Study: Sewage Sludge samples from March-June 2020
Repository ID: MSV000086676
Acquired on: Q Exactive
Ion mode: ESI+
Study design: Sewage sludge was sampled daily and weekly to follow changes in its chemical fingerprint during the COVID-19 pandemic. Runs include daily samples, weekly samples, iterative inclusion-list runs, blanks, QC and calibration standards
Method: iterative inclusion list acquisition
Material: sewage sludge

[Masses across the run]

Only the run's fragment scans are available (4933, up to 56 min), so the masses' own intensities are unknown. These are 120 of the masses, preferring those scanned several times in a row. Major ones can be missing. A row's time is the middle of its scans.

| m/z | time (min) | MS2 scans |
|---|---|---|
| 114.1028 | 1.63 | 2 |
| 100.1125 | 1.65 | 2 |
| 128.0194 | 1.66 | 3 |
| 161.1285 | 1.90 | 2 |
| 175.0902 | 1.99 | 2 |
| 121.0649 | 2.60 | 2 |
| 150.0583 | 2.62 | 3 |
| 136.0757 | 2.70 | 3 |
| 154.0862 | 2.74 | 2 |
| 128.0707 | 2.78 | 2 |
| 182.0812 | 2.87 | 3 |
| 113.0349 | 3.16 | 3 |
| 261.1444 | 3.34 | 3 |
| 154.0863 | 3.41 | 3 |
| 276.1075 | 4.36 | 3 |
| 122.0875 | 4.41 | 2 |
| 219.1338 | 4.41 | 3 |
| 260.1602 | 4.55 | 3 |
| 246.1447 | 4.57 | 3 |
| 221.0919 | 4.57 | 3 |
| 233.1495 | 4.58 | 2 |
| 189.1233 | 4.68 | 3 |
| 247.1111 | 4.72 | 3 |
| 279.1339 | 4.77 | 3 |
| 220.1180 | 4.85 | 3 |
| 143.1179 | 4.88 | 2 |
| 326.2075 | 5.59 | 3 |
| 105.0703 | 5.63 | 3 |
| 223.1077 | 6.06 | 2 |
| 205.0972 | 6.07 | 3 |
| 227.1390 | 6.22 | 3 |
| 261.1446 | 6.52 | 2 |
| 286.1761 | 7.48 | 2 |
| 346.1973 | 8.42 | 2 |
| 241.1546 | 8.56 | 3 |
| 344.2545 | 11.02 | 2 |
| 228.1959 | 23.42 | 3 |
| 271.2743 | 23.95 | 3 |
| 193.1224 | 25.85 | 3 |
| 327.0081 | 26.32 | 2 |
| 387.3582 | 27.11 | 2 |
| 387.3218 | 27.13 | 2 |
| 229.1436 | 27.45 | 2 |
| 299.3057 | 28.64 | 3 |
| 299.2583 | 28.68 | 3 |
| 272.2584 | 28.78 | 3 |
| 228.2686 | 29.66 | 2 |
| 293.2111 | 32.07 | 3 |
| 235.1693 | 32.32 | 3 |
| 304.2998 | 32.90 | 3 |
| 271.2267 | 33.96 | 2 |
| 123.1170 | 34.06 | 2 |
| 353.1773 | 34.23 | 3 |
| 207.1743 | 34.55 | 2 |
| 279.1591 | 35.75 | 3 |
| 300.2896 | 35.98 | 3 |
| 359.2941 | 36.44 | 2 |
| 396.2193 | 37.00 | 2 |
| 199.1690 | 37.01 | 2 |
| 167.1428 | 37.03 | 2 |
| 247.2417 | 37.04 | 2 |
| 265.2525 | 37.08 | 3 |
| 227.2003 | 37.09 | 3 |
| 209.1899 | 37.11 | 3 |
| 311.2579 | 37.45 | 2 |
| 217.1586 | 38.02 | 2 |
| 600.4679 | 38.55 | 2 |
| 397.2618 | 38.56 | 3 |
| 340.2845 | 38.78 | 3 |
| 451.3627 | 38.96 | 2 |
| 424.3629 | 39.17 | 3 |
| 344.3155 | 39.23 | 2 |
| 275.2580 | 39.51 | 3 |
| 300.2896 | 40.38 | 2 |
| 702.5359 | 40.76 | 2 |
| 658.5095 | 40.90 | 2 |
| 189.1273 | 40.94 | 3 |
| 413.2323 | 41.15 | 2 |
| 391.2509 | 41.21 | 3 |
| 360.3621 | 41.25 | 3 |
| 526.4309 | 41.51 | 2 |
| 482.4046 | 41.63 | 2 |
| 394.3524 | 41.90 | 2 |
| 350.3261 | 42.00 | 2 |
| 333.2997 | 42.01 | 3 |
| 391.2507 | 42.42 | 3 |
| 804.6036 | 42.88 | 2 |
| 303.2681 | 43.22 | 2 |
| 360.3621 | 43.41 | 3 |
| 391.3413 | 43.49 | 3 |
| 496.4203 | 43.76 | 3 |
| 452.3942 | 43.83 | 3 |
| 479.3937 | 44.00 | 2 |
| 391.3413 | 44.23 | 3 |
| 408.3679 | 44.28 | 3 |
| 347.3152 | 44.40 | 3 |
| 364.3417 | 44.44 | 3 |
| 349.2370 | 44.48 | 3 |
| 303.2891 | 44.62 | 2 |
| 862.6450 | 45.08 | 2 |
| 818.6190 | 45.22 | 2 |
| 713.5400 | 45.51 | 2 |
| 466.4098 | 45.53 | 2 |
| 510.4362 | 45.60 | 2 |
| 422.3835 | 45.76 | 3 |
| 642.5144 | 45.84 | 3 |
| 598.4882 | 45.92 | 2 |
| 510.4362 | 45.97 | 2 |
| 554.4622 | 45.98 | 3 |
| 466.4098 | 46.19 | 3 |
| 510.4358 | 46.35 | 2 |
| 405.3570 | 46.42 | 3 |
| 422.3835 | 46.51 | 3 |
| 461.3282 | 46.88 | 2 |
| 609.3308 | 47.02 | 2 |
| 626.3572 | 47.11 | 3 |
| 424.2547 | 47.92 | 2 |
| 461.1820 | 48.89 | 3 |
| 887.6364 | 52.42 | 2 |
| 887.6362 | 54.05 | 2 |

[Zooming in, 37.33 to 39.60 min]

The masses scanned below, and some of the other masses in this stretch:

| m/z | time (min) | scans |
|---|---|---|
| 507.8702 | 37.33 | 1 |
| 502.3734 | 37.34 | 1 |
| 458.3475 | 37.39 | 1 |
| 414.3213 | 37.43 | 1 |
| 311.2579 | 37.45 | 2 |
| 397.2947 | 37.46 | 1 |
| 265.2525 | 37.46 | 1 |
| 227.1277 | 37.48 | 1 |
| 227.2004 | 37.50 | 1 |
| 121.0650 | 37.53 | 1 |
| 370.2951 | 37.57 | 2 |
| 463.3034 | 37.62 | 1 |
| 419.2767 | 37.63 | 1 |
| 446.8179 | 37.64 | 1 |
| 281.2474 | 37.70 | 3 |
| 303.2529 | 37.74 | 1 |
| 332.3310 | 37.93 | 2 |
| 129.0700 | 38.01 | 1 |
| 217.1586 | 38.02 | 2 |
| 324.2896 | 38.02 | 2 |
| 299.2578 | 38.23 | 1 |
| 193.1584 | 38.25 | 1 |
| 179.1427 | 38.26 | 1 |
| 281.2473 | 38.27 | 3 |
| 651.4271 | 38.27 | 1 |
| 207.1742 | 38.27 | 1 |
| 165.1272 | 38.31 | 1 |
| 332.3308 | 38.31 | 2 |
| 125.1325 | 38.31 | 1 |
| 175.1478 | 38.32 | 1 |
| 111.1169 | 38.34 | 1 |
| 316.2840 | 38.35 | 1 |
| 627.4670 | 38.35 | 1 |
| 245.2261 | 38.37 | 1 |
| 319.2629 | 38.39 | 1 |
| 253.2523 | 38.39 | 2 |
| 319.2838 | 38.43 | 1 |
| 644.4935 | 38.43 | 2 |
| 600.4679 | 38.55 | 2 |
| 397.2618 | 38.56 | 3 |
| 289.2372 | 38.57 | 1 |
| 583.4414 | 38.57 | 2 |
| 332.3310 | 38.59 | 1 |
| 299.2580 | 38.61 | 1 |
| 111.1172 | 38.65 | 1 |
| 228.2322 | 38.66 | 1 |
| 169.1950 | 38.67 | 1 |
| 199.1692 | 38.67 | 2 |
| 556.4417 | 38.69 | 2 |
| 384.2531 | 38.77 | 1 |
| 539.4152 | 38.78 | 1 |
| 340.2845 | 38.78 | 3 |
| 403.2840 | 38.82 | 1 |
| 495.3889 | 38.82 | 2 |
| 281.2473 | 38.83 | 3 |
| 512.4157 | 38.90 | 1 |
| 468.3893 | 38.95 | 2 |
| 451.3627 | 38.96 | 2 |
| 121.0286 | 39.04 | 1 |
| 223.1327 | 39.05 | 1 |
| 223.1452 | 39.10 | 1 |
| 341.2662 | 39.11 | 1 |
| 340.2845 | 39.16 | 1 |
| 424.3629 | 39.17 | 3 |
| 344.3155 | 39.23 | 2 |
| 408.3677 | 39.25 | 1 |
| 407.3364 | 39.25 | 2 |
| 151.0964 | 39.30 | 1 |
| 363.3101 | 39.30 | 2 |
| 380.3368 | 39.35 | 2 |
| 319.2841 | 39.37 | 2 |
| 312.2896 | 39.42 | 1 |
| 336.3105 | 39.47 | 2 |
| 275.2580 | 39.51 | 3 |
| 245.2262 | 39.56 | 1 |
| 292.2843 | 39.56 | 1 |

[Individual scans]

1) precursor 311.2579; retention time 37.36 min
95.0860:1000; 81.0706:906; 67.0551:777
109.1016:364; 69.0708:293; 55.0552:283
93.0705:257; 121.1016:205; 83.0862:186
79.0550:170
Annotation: Ion formula C19H35O3+; adduct and structure open. Estimated probability 1.00. Likely class: Fatty Acyls.
Peak formulas, by exact mass:
- 121.1016 C9H13+
- 109.1016 C8H13+
- 95.0860 C7H11+
- 93.0705 C7H9+
- 83.0862 C6H11+
- 81.0706 C6H9+
- 79.0550 C6H7+
- 69.0708 C5H9+
- 67.0551 C5H7+
- 55.0552 C4H7+

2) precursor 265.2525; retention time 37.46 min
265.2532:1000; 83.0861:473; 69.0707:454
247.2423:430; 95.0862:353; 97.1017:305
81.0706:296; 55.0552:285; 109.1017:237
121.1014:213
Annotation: Ion C18H33O+, likely [M+H-H2O]+ of C18H34O2; structure open. Estimated probability 0.93. Likely class: Fatty Acyls.
Peak formulas, by exact mass:
- 265.2532 precursor
- 247.2423 C18H31+
- 121.1014 C9H13+
- 109.1017 C8H13+
- 97.1017 C7H13+
- 95.0862 C7H11+
- 83.0861 C6H11+
- 81.0706 C6H9+
- 69.0707 C5H9+
- 55.0552 C4H7+

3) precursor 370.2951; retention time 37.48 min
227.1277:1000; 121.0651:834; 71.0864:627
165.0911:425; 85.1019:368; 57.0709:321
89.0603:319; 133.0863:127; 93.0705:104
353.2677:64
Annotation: Ion C21H40NO4+, likely [M+NH4]+ of C21H36O4; structure open. Estimated probability 0.97. Likely class: Phenol ethers.
Peak formulas, by exact mass:
- 227.1277 C12H19O4+
- 165.0911 C10H13O2+
- 121.0651 C8H9O+
- 93.0705 C7H9+
- 85.1019 C6H13+
- 71.0864 C5H11+
- 57.0709 C4H9+

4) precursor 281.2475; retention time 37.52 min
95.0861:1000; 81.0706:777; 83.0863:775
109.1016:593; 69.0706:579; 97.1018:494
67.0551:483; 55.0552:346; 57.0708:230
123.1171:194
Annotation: Ion formula C18H33O2+; adduct and structure open. Estimated probability 1.00.
Peak formulas, by exact mass:
- 123.1171 C9H15+
- 109.1016 C8H13+
- 97.1018 C7H13+
- 95.0861 C7H11+
- 83.0863 C6H11+
- 81.0706 C6H9+
- 69.0706 C5H9+
- 67.0551 C5H7+
- 57.0708 C4H9+
- 55.0552 C4H7+

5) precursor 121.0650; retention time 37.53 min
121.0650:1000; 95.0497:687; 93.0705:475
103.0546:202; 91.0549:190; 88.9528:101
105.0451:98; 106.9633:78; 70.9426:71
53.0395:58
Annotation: Ion formula C8H9O+; adduct and structure open. Estimated probability 1.00.
Peak formulas, by exact mass:
- 121.0650 precursor
- 103.0546 C8H7+
- 95.0497 C6H7O+
- 93.0705 C7H9+
- 91.0549 C7H7+
- 53.0395 C4H5+

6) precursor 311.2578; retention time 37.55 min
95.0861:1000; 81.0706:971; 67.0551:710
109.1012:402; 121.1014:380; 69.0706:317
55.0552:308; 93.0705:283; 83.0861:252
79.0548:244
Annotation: Ion formula C19H35O3+; adduct and structure open. Estimated probability 1.00. Likely class: Fatty Acyls.
Peak formulas, by exact mass:
- 121.1014 C9H13+
- 109.1012 C8H13+
- 95.0861 C7H11+
- 93.0705 C7H9+
- 83.0861 C6H11+
- 81.0706 C6H9+
- 79.0548 C6H7+
- 69.0706 C5H9+
- 67.0551 C5H7+
- 55.0552 C4H7+

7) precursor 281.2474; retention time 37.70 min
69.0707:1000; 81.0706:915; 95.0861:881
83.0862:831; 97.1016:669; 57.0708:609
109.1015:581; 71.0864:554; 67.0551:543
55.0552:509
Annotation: Ion formula C18H33O2+; adduct and structure open. Estimated probability 1.00. Likely class: Fatty Acyls.
Peak formulas, by exact mass:
- 109.1015 C8H13+
- 97.1016 C7H13+
- 95.0861 C7H11+
- 83.0862 C6H11+
- 81.0706 C6H9+
- 71.0864 C5H11+
- 69.0707 C5H9+
- 67.0551 C5H7+
- 57.0708 C4H9+
- 55.0552 C4H7+

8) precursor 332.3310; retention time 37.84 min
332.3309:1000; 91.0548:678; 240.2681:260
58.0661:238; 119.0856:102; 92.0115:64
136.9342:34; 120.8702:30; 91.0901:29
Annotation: [M]+ of C23H42N: Benzyl-dimethyl-tetradecylammonium, CCCCCCCCCCCCCC[N+](C)(C)Cc1ccccc1, or an isomer much like it. Estimated probability 0.94. Likely class: Benzene and substituted derivatives.
Peak formulas, by exact mass:
- 332.3309 precursor
- 119.0856 C9H11+
- 91.0548 C7H7+
- 58.0661 C3H8N+

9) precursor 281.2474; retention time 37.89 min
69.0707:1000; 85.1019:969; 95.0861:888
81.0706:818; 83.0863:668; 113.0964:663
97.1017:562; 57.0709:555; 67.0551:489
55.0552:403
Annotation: Ion formula C18H33O2+; adduct and structure open. Estimated probability 1.00. Likely class: Fatty Acyls.
Peak formulas, by exact mass:
- 113.0964 C7H13O+
- 97.1017 C7H13+
- 95.0861 C7H11+
- 85.1019 C6H13+
- 83.0863 C6H11+
- 81.0706 C6H9+
- 69.0707 C5H9+
- 67.0551 C5H7+
- 57.0709 C4H9+
- 55.0552 C4H7+

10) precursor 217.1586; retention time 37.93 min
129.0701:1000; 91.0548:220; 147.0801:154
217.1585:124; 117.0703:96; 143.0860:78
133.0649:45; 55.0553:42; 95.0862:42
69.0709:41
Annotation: Ion formula C15H21O+; adduct and structure open. Estimated probability 1.00. Likely class: Cinnamaldehydes.
Peak formulas, by exact mass:
- 217.1585 precursor
- 147.0801 C10H11O+
- 143.0860 C11H11+
- 133.0649 C9H9O+
- 129.0701 C10H9+
- 117.0703 C9H9+
- 95.0862 C7H11+
- 91.0548 C7H7+
- 69.0709 C5H9+
- 55.0553 C4H7+

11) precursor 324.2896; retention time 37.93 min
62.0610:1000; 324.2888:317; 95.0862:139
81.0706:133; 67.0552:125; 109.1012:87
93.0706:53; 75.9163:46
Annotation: Lipid NAE 18:2 (C20H37NO2, [M+H]+); chains and positions are not fixed. Estimated probability 0.97.
Peak formulas, by exact mass:
- 324.2888 precursor
- 109.1012 C8H13+
- 95.0862 C7H11+
- 93.0706 C7H9+
- 81.0706 C6H9+
- 67.0552 C5H7+
- 62.0610 C2H8NO+

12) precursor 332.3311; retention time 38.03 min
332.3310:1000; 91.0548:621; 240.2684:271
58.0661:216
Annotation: [M]+ of C23H42N: Benzyl-dimethyl-tetradecylammonium, CCCCCCCCCCCCCC[N+](C)(C)Cc1ccccc1, or an isomer much like it. Estimated probability 0.97.
Peak formulas, by exact mass:
- 332.3310 precursor
- 91.0548 C7H7+
- 58.0661 C3H8N+

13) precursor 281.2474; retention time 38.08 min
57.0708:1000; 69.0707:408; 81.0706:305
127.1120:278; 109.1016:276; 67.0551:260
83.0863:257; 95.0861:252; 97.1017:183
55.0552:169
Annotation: Ion formula C18H33O2+; adduct and structure open. Estimated probability 1.00.
Peak formulas, by exact mass:
- 127.1120 C8H15O+
- 109.1016 C8H13+
- 97.1017 C7H13+
- 95.0861 C7H11+
- 83.0863 C6H11+
- 81.0706 C6H9+
- 69.0707 C5H9+
- 67.0551 C5H7+
- 57.0708 C4H9+
- 55.0552 C4H7+

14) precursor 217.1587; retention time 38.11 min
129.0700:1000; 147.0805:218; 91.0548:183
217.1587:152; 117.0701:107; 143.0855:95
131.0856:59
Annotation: Ion formula C15H21O+; adduct and structure open. Estimated probability 1.00.
Peak formulas, by exact mass:
- 217.1587 precursor
- 147.0805 C10H11O+
- 143.0855 C11H11+
- 131.0856 C10H11+
- 129.0700 C10H9+
- 117.0701 C9H9+
- 91.0548 C7H7+

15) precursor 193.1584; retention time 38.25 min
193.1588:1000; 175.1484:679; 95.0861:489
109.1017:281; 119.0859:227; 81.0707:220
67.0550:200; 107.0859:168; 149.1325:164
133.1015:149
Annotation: Ion formula C13H21O+; adduct and structure open. Estimated probability 1.00.
Peak formulas, by exact mass:
- 193.1588 precursor
- 175.1484 C13H19+
- 149.1325 C11H17+
- 133.1015 C10H13+
- 119.0859 C9H11+
- 109.1017 C8H13+
- 107.0859 C8H11+
- 95.0861 C7H11+
- 81.0707 C6H9+
- 67.0550 C5H7+

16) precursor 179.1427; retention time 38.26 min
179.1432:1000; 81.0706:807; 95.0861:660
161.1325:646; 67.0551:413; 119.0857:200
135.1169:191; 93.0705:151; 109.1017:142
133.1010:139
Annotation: Ion formula C12H19O+; adduct and structure open. Estimated probability 1.00.
Peak formulas, by exact mass:
- 179.1432 precursor
- 161.1325 C12H17+
- 135.1169 C10H15+
- 133.1010 C10H13+
- 119.0857 C9H11+
- 109.1017 C8H13+
- 95.0861 C7H11+
- 93.0705 C7H9+
- 81.0706 C6H9+
- 67.0551 C5H7+

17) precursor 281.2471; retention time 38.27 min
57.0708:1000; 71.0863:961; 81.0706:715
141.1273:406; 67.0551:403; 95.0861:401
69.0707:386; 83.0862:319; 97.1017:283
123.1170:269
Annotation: Ion formula C18H33O2+; adduct and structure open. Estimated probability 1.00. Likely class: Fatty Acyls.
Peak formulas, by exact mass:
- 141.1273 C9H17O+
- 123.1170 C9H15+
- 97.1017 C7H13+
- 95.0861 C7H11+
- 83.0862 C6H11+
- 81.0706 C6H9+
- 71.0863 C5H11+
- 69.0707 C5H9+
- 67.0551 C5H7+
- 57.0708 C4H9+

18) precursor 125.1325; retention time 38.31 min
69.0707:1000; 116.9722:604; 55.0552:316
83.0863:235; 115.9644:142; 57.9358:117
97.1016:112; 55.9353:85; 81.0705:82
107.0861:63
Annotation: Ion formula C9H17+; adduct and structure open. Estimated probability 0.92.
Peak formulas, by exact mass:
- 97.1016 C7H13+
- 83.0863 C6H11+
- 81.0705 C6H9+
- 69.0707 C5H9+
- 55.0552 C4H7+

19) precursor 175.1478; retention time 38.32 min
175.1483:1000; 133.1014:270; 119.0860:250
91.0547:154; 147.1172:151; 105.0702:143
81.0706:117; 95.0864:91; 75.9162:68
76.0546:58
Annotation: Ion formula C13H19+; adduct and structure open. Estimated probability 1.00.
Peak formulas, by exact mass:
- 175.1483 precursor
- 147.1172 C11H15+
- 133.1014 C10H13+
- 119.0860 C9H11+
- 105.0702 C8H9+
- 95.0864 C7H11+
- 91.0547 C7H7+
- 81.0706 C6H9+

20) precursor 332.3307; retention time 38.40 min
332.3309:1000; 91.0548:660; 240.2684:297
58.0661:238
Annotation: [M]+ of C23H42N: Benzyl-dimethyl-tetradecylammonium, CCCCCCCCCCCCCC[N+](C)(C)Cc1ccccc1, or an isomer much like it. Estimated probability 0.97. Likely class: Benzene and substituted derivatives.
Peak formulas, by exact mass:
- 332.3309 precursor
- 91.0548 C7H7+
- 58.0661 C3H8N+

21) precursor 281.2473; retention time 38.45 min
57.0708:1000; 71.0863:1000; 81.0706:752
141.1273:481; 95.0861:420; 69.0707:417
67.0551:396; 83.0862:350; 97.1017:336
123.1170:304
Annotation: Ion formula C18H33O2+; adduct and structure open. Estimated probability 1.00. Likely class: Fatty Acyls.
Peak formulas, by exact mass:
- 141.1273 C9H17O+
- 123.1170 C9H15+
- 97.1017 C7H13+
- 95.0861 C7H11+
- 83.0862 C6H11+
- 81.0706 C6H9+
- 71.0863 C5H11+
- 69.0707 C5H9+
- 67.0551 C5H7+
- 57.0708 C4H9+

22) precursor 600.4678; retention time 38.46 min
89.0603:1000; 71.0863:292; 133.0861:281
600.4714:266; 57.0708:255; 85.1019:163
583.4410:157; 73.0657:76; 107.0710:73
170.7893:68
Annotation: Level 2: Polidocanol | C30H62O10 | [M+NH4]+ | CCCCCCCCCCCCOCCOCCOCCOCCOCCOCCOCCOCCOCCO The spectrum does not place double bonds or branches. Class: Organooxygen compounds.
Peak formulas, by exact mass:
- 600.4714 precursor
- 133.0861 C6H13O3+
- 89.0603 C4H9O2+
- 85.1019 C6H13+
- 73.0657 C4H9O+
- 71.0863 C5H11+
- 57.0708 C4H9+

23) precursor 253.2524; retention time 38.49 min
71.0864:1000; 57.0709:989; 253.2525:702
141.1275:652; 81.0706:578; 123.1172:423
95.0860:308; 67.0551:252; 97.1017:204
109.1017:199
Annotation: Ion formula C17H33O+; adduct and structure open. Estimated probability 1.00. Likely class: Fatty Acyls.
Peak formulas, by exact mass:
- 253.2525 precursor
- 141.1275 C9H17O+
- 123.1172 C9H15+
- 109.1017 C8H13+
- 97.1017 C7H13+
- 95.0860 C7H11+
- 81.0706 C6H9+
- 71.0864 C5H11+
- 67.0551 C5H7+
- 57.0709 C4H9+

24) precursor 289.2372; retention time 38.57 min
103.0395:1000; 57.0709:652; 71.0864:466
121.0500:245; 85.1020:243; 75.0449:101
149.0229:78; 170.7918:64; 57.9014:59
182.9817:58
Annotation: Ion C16H33O4+, likely [M+H]+ of C16H32O4; structure open. Estimated probability 0.96.
Structure candidates for C16H32O4 [M+H]+, most likely first:
- 0.13 dodecyl 2-(2-hydroxyethoxy)acetate, CCCCCCCCCCCCOC(=O)COCCO
- 0.87 something else
Peak formulas, by exact mass:
- 121.0500 C4H9O4+
- 103.0395 C4H7O3+
- 85.1020 C6H13+
- 75.0449 C3H7O2+
- 71.0864 C5H11+
- 57.0709 C4H9+

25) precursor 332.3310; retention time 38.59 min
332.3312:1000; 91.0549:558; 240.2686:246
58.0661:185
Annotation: [M]+ of C23H42N: Benzyl-dimethyl-tetradecylammonium, CCCCCCCCCCCCCC[N+](C)(C)Cc1ccccc1, or an isomer much like it. Estimated probability 0.97. Likely class: Benzene and substituted derivatives.
Peak formulas, by exact mass:
- 332.3312 precursor
- 240.2686 C16H34N+
- 91.0549 C7H7+
- 58.0661 C3H8N+

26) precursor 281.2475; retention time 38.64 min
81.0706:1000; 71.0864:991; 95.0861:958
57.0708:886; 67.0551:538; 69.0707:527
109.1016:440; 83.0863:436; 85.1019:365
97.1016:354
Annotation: Ion formula C18H33O2+; adduct and structure open. Estimated probability 1.00. Likely class: Fatty Acyls.
Peak formulas, by exact mass:
- 109.1016 C8H13+
- 97.1016 C7H13+
- 95.0861 C7H11+
- 85.1019 C6H13+
- 83.0863 C6H11+
- 81.0706 C6H9+
- 71.0864 C5H11+
- 69.0707 C5H9+
- 67.0551 C5H7+
- 57.0708 C4H9+

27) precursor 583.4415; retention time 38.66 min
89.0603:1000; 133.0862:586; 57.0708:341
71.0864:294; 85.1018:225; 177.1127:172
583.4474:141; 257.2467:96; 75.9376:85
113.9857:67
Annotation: This mass peaks at the same time as that of scan 22, and together they fit one molecule, C30H62O10, as [M+NH4]+ there and [M+H]+ here. [M+H]+ of C30H62O10; probably Polidocanol, CCCCCCCCCCCCOCCOCCOCCOCCOCCOCCOCCOCCOCCO or a near isomer. Estimated probability 0.85. Likely class: Organooxygen compounds.
Peak formulas, by exact mass:
- 583.4474 precursor
- 177.1127 C8H17O4+
- 133.0862 C6H13O3+
- 89.0603 C4H9O2+
- 85.1018 C6H13+
- 71.0864 C5H11+
- 57.0708 C4H9+

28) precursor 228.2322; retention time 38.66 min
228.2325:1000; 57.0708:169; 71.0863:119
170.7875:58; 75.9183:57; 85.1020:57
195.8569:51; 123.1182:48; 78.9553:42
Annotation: Ion formula C14H30NO+; adduct and structure open. Estimated probability 1.00.
Peak formulas, by exact mass:
- 228.2325 precursor
- 123.1182 C9H15+
- 85.1020 C6H13+
- 71.0863 C5H11+
- 57.0708 C4H9+

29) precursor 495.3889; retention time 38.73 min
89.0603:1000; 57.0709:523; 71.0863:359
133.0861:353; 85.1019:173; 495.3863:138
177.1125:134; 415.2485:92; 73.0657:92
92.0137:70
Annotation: Ion C26H55O8+, likely [M+H]+ of C26H54O8; structure open. Estimated probability 0.97.
Structure candidates for C26H54O8 [M+H]+, most likely first:
- 0.50 Dodecylheptaglycol, CCCCCCCCCCCCOCCOCCOCCOCCOCCOCCOCCO
- 0.50 something else
Peak formulas, by exact mass:
- 495.3863 precursor
- 177.1125 C8H17O4+
- 133.0861 C6H13O3+
- 89.0603 C4H9O2+
- 85.1019 C6H13+
- 73.0657 C4H9O+
- 71.0863 C5H11+
- 57.0709 C4H9+

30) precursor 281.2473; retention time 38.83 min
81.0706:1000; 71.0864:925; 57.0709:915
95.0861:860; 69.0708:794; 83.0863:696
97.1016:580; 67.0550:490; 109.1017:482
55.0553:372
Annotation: Ion formula C18H33O2+; adduct and structure open. Estimated probability 1.00. Likely class: Fatty Acyls.
Peak formulas, by exact mass:
- 109.1017 C8H13+
- 97.1016 C7H13+
- 95.0861 C7H11+
- 83.0863 C6H11+
- 81.0706 C6H9+
- 71.0864 C5H11+
- 69.0708 C5H9+
- 67.0550 C5H7+
- 57.0709 C4H9+
- 55.0553 C4H7+

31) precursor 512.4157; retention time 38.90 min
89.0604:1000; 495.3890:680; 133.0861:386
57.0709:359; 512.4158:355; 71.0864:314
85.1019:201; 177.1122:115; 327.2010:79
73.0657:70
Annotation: Appears at about the same time as scan 29, and the two masses fit one molecule, C26H54O8, as [M+H]+ there and [M+NH4]+ here. [M+NH4]+ of C26H54O8; a weak lead is Dodecylheptaglycol, CCCCCCCCCCCCOCCOCCOCCOCCOCCOCCOCCO or something close to it. Estimated probability 0.63. Likely class: Organooxygen compounds.
Peak formulas, by exact mass:
- 512.4158 precursor
- 177.1122 C8H17O4+
- 133.0861 C6H13O3+
- 89.0604 C4H9O2+
- 85.1019 C6H13+
- 73.0657 C4H9O+
- 71.0864 C5H11+
- 57.0709 C4H9+

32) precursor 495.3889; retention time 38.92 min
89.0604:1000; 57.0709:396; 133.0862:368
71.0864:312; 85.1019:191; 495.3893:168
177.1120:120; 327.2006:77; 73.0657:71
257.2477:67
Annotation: Elutes with scan 31, and together they fit one molecule, C26H54O8, as [M+NH4]+ there and [M+H]+ here. The ion is then C26H55O8+.
Structure candidates for C26H54O8 [M+H]+, most likely first:
- 0.50 Dodecylheptaglycol, CCCCCCCCCCCCOCCOCCOCCOCCOCCOCCOCCO
- 0.50 something else
Peak formulas, by exact mass:
- 495.3893 precursor
- 257.2477 C16H33O2+
- 177.1120 C8H17O4+
- 133.0862 C6H13O3+
- 89.0604 C4H9O2+
- 85.1019 C6H13+
- 73.0657 C4H9O+
- 71.0864 C5H11+
- 57.0709 C4H9+

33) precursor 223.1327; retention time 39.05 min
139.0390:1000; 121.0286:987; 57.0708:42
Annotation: Ion C13H19O3+, likely [M+H]+ of C13H18O3; structure open. Estimated probability 0.97.
Structure candidates for C13H18O3 [M+H]+, most likely first:
- 0.43 Hexyl salicylate, CCCCCCOC(=O)c1ccccc1O
- 0.28 Hexylparaben, CCCCCCOC(=O)c1ccc(O)cc1
- 0.03 CCCCCCOC(=O)C=Cc1ccco1 (in silico)
- 0.26 something else
Peak formulas, by exact mass:
- 139.0390 C7H7O3+
- 121.0286 C7H5O2+
- 57.0708 C4H9+

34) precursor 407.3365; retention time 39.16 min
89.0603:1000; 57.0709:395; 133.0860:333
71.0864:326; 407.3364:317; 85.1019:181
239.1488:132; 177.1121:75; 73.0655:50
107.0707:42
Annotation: Neutral formula C22H46O6 ([M+H]+); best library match Laureth-5, SMILES CCCCCCCCCCCCOCCOCCOCCOCCOCCO. The spectrum does not place double bonds or branches.
Peak formulas, by exact mass:
- 407.3364 precursor
- 85.1019 C6H13+
- 73.0655 C4H9O+
- 71.0864 C5H11+
- 57.0709 C4H9+

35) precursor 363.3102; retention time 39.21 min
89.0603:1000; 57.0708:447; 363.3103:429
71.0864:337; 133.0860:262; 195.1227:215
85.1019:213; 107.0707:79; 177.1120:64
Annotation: [M+H]+ of 3,6,9,12-Tetraoxatetracosan-1-ol (C20H42O5); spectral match. O(CCO)CCOCCOCCOCCCCCCCCCCCC Branching and double-bond position are not determined by this spectrum.
Peak formulas, by exact mass:
- 363.3103 precursor
- 195.1227 C8H19O5+
- 107.0707 C4H11O3+
- 85.1019 C6H13+
- 71.0864 C5H11+
- 57.0708 C4H9+

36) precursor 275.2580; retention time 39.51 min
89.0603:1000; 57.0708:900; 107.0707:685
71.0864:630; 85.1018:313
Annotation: [M+H]+ of C16H34O3; probably 2-(2-dodecoxyethoxy)ethanol, CCCCCCCCCCCCOCCOCCO or a near isomer. Estimated probability 0.77. Likely class: Organooxygen compounds.
Peak formulas, by exact mass:
- 107.0707 C4H11O3+
- 85.1018 C6H13+
- 71.0864 C5H11+
- 57.0708 C4H9+

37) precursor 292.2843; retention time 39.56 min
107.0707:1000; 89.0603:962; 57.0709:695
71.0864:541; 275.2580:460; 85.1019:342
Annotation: Appears at about the same time as scan 36, and together they fit one molecule, C16H34O3, as [M+H]+ there and [M+NH4]+ here. The ion is then C16H38NO3+.
Structure candidates for C16H34O3 [M+NH4]+, most likely first:
- 0.34 2-(2-dodecoxyethoxy)ethanol, CCCCCCCCCCCCOCCOCCO
- 0.66 something else
Peak formulas, by exact mass:
- 107.0707 C4H11O3+
- 85.1019 C6H13+
- 71.0864 C5H11+
- 57.0709 C4H9+

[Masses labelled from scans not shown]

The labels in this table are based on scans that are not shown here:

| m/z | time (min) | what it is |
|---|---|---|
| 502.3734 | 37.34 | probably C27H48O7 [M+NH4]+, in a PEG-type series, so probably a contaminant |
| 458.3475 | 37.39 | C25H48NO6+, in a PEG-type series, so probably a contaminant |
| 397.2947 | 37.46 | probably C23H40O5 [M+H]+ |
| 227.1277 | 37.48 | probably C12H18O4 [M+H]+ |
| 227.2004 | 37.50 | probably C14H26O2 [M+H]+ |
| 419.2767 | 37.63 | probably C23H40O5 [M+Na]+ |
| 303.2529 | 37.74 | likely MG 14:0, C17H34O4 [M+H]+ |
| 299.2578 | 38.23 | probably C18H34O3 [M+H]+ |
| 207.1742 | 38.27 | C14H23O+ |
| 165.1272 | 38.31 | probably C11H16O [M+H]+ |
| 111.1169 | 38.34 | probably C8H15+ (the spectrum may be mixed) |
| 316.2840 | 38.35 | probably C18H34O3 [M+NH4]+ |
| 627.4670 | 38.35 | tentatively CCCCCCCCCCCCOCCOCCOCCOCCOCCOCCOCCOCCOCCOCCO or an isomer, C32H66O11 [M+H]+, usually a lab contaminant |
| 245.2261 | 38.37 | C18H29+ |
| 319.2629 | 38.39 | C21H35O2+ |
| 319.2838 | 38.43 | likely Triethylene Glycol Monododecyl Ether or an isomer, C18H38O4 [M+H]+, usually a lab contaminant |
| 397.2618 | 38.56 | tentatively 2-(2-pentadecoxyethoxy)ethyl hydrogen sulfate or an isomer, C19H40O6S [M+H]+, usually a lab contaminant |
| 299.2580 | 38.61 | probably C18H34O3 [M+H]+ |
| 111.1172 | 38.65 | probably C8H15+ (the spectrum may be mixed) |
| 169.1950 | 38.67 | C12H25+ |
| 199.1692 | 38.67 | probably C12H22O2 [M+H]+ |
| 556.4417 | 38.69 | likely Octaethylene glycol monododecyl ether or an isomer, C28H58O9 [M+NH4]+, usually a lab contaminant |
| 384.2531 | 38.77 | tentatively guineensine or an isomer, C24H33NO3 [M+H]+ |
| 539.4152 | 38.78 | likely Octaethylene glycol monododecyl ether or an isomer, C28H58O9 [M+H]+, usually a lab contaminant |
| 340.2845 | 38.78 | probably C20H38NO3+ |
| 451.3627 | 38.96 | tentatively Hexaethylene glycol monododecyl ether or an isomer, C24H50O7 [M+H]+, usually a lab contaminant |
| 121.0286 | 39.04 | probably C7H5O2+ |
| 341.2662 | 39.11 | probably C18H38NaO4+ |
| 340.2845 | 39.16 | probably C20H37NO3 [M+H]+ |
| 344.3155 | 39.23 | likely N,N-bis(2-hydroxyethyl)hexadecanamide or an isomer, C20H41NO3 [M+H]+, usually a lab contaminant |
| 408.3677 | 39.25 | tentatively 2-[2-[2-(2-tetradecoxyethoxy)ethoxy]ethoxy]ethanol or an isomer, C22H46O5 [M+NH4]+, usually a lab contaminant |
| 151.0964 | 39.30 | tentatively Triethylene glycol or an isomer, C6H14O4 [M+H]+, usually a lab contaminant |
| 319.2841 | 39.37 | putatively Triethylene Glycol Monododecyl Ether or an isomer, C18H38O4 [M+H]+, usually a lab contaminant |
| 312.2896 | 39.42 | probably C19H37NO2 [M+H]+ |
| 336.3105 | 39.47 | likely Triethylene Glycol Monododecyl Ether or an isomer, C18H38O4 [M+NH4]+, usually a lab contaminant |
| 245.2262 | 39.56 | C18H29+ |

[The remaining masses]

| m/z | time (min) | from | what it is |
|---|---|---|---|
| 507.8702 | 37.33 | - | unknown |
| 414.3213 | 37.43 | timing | probably [M+NH4]+ of the molecule that gives 397.2947 (C23H40O5) |
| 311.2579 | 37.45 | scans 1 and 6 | C19H35O3+ |
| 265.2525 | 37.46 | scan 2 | probably C18H34O2 [M+H-H2O]+ |
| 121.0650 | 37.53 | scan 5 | C8H9O+ |
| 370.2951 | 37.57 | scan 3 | probably C21H36O4 [M+NH4]+, in a PEG-type series, so probably a contaminant |
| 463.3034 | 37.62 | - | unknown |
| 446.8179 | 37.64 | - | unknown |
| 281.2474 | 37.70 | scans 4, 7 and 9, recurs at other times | C18H33O2+ (perhaps background, or a peak's tail) |
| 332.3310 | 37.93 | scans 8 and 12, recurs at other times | Benzyl-dimethyl-tetradecylammonium or an isomer, C23H42N [M]+, usually a lab contaminant (perhaps background, or a peak's tail) |
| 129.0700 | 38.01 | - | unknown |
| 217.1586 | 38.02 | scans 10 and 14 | C15H21O+ |
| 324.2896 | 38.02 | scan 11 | NAE 18:2, C20H37NO2 [M+H]+ |
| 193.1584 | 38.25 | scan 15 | C13H21O+ |
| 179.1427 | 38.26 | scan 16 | C12H19O+ |
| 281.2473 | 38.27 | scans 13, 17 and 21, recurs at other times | C18H33O2+ (perhaps background, or a peak's tail) |
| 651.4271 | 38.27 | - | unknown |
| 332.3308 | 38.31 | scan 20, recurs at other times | Benzyl-dimethyl-tetradecylammonium or an isomer, C23H42N [M]+, usually a lab contaminant (perhaps background, or a peak's tail) |
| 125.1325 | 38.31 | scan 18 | C9H17+ |
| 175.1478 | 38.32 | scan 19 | C13H19+ |
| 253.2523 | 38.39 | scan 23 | C17H33O+ |
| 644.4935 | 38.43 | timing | probably [M+NH4]+ of the molecule that gives 627.4670 (tentatively CCCCCCCCCCCCOCCOCCOCCOCCOCCOCCOCCOCCOCCOCCO or an isomer), usually a lab contaminant |
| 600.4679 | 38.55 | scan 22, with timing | probably [M+NH4]+ of the molecule that gives 583.4414 (likely Polidocanol or an isomer), usually a lab contaminant |
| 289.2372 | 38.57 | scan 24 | probably C16H32O4 [M+H]+ |
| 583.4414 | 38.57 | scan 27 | likely Polidocanol or an isomer, C30H62O10 [M+H]+, usually a lab contaminant |
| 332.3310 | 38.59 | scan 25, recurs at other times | Benzyl-dimethyl-tetradecylammonium or an isomer, C23H42N [M]+, usually a lab contaminant (perhaps background, or a peak's tail) |
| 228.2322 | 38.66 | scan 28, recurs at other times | C14H30NO+ (perhaps background, or a peak's tail) |
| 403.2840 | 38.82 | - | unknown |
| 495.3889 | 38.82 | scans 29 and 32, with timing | probably [M+H]+ of the molecule that gives 512.4157 (tentatively Dodecylheptaglycol or an isomer), usually a lab contaminant |
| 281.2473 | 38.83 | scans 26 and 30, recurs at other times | C18H33O2+ (perhaps background, or a peak's tail) |
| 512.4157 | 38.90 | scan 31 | tentatively Dodecylheptaglycol or an isomer, C26H54O8 [M+NH4]+, usually a lab contaminant |
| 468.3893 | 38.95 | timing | probably [M+NH4]+ of the molecule that gives 451.3627 (tentatively Hexaethylene glycol monododecyl ether or an isomer), usually a lab contaminant |
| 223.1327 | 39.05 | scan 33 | probably C13H18O3 [M+H]+ |
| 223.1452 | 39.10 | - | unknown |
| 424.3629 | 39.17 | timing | probably [M+NH4]+ of the molecule that gives 407.3364 (putatively Laureth-5 or an isomer), usually a lab contaminant |
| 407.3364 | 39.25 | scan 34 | putatively Laureth-5 or an isomer, C22H46O6 [M+H]+, usually a lab contaminant |
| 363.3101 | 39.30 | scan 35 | putatively 3,6,9,12-Tetraoxatetracosan-1-ol or an isomer, C20H42O5 [M+H]+, usually a lab contaminant |
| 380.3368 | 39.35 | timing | probably [M+NH4]+ of the molecule that gives 363.3101 (putatively 3,6,9,12-Tetraoxatetracosan-1-ol or an isomer), usually a lab contaminant |
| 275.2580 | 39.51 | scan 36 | likely 2-(2-dodecoxyethoxy)ethanol or an isomer, C16H34O3 [M+H]+, usually a lab contaminant |
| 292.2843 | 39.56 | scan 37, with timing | probably [M+NH4]+ of the molecule that gives 275.2580 (likely 2-(2-dodecoxyethoxy)ethanol or an isomer), usually a lab contaminant |

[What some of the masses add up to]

- At 37.46 min, 2 masses probably come from one molecule, C23H40O5: 397.2947 [M+H]+ and 414.3213 [M+NH4]+.
- At 38.35 min, 2 masses probably come from one molecule, tentatively CCCCCCCCCCCCOCCOCCOCCOCCOCCOCCOCCOCCOCCOCCO or an isomer (C32H66O11), usually a lab contaminant: 627.4670 [M+H]+ and 644.4935 [M+NH4]+.
- At 38.57 min, 2 masses probably come from one molecule, likely Polidocanol or an isomer (C30H62O10), usually a lab contaminant: 583.4414 [M+H]+ and 600.4679 [M+NH4]+.
- At 38.90 min, 2 masses probably come from one molecule, tentatively Dodecylheptaglycol or an isomer (C26H54O8), usually a lab contaminant: 512.4157 [M+NH4]+ and 495.3889 [M+H]+.
- At 38.96 min, 2 masses probably come from one molecule, tentatively Hexaethylene glycol monododecyl ether or an isomer (C24H50O7), usually a lab contaminant: 451.3627 [M+H]+ and 468.3893 [M+NH4]+.
- At 39.25 min, 2 masses probably come from one molecule, putatively Laureth-5 or an isomer (C22H46O6), usually a lab contaminant: 407.3364 [M+H]+ and 424.3629 [M+NH4]+.
- At 39.30 min, 2 masses probably come from one molecule, putatively 3,6,9,12-Tetraoxatetracosan-1-ol or an isomer (C20H42O5), usually a lab contaminant: 363.3101 [M+H]+ and 380.3368 [M+NH4]+.
- At 39.51 min, 2 masses probably come from one molecule, likely 2-(2-dodecoxyethoxy)ethanol or an isomer (C16H34O3), usually a lab contaminant: 275.2580 [M+H]+ and 292.2843 [M+NH4]+.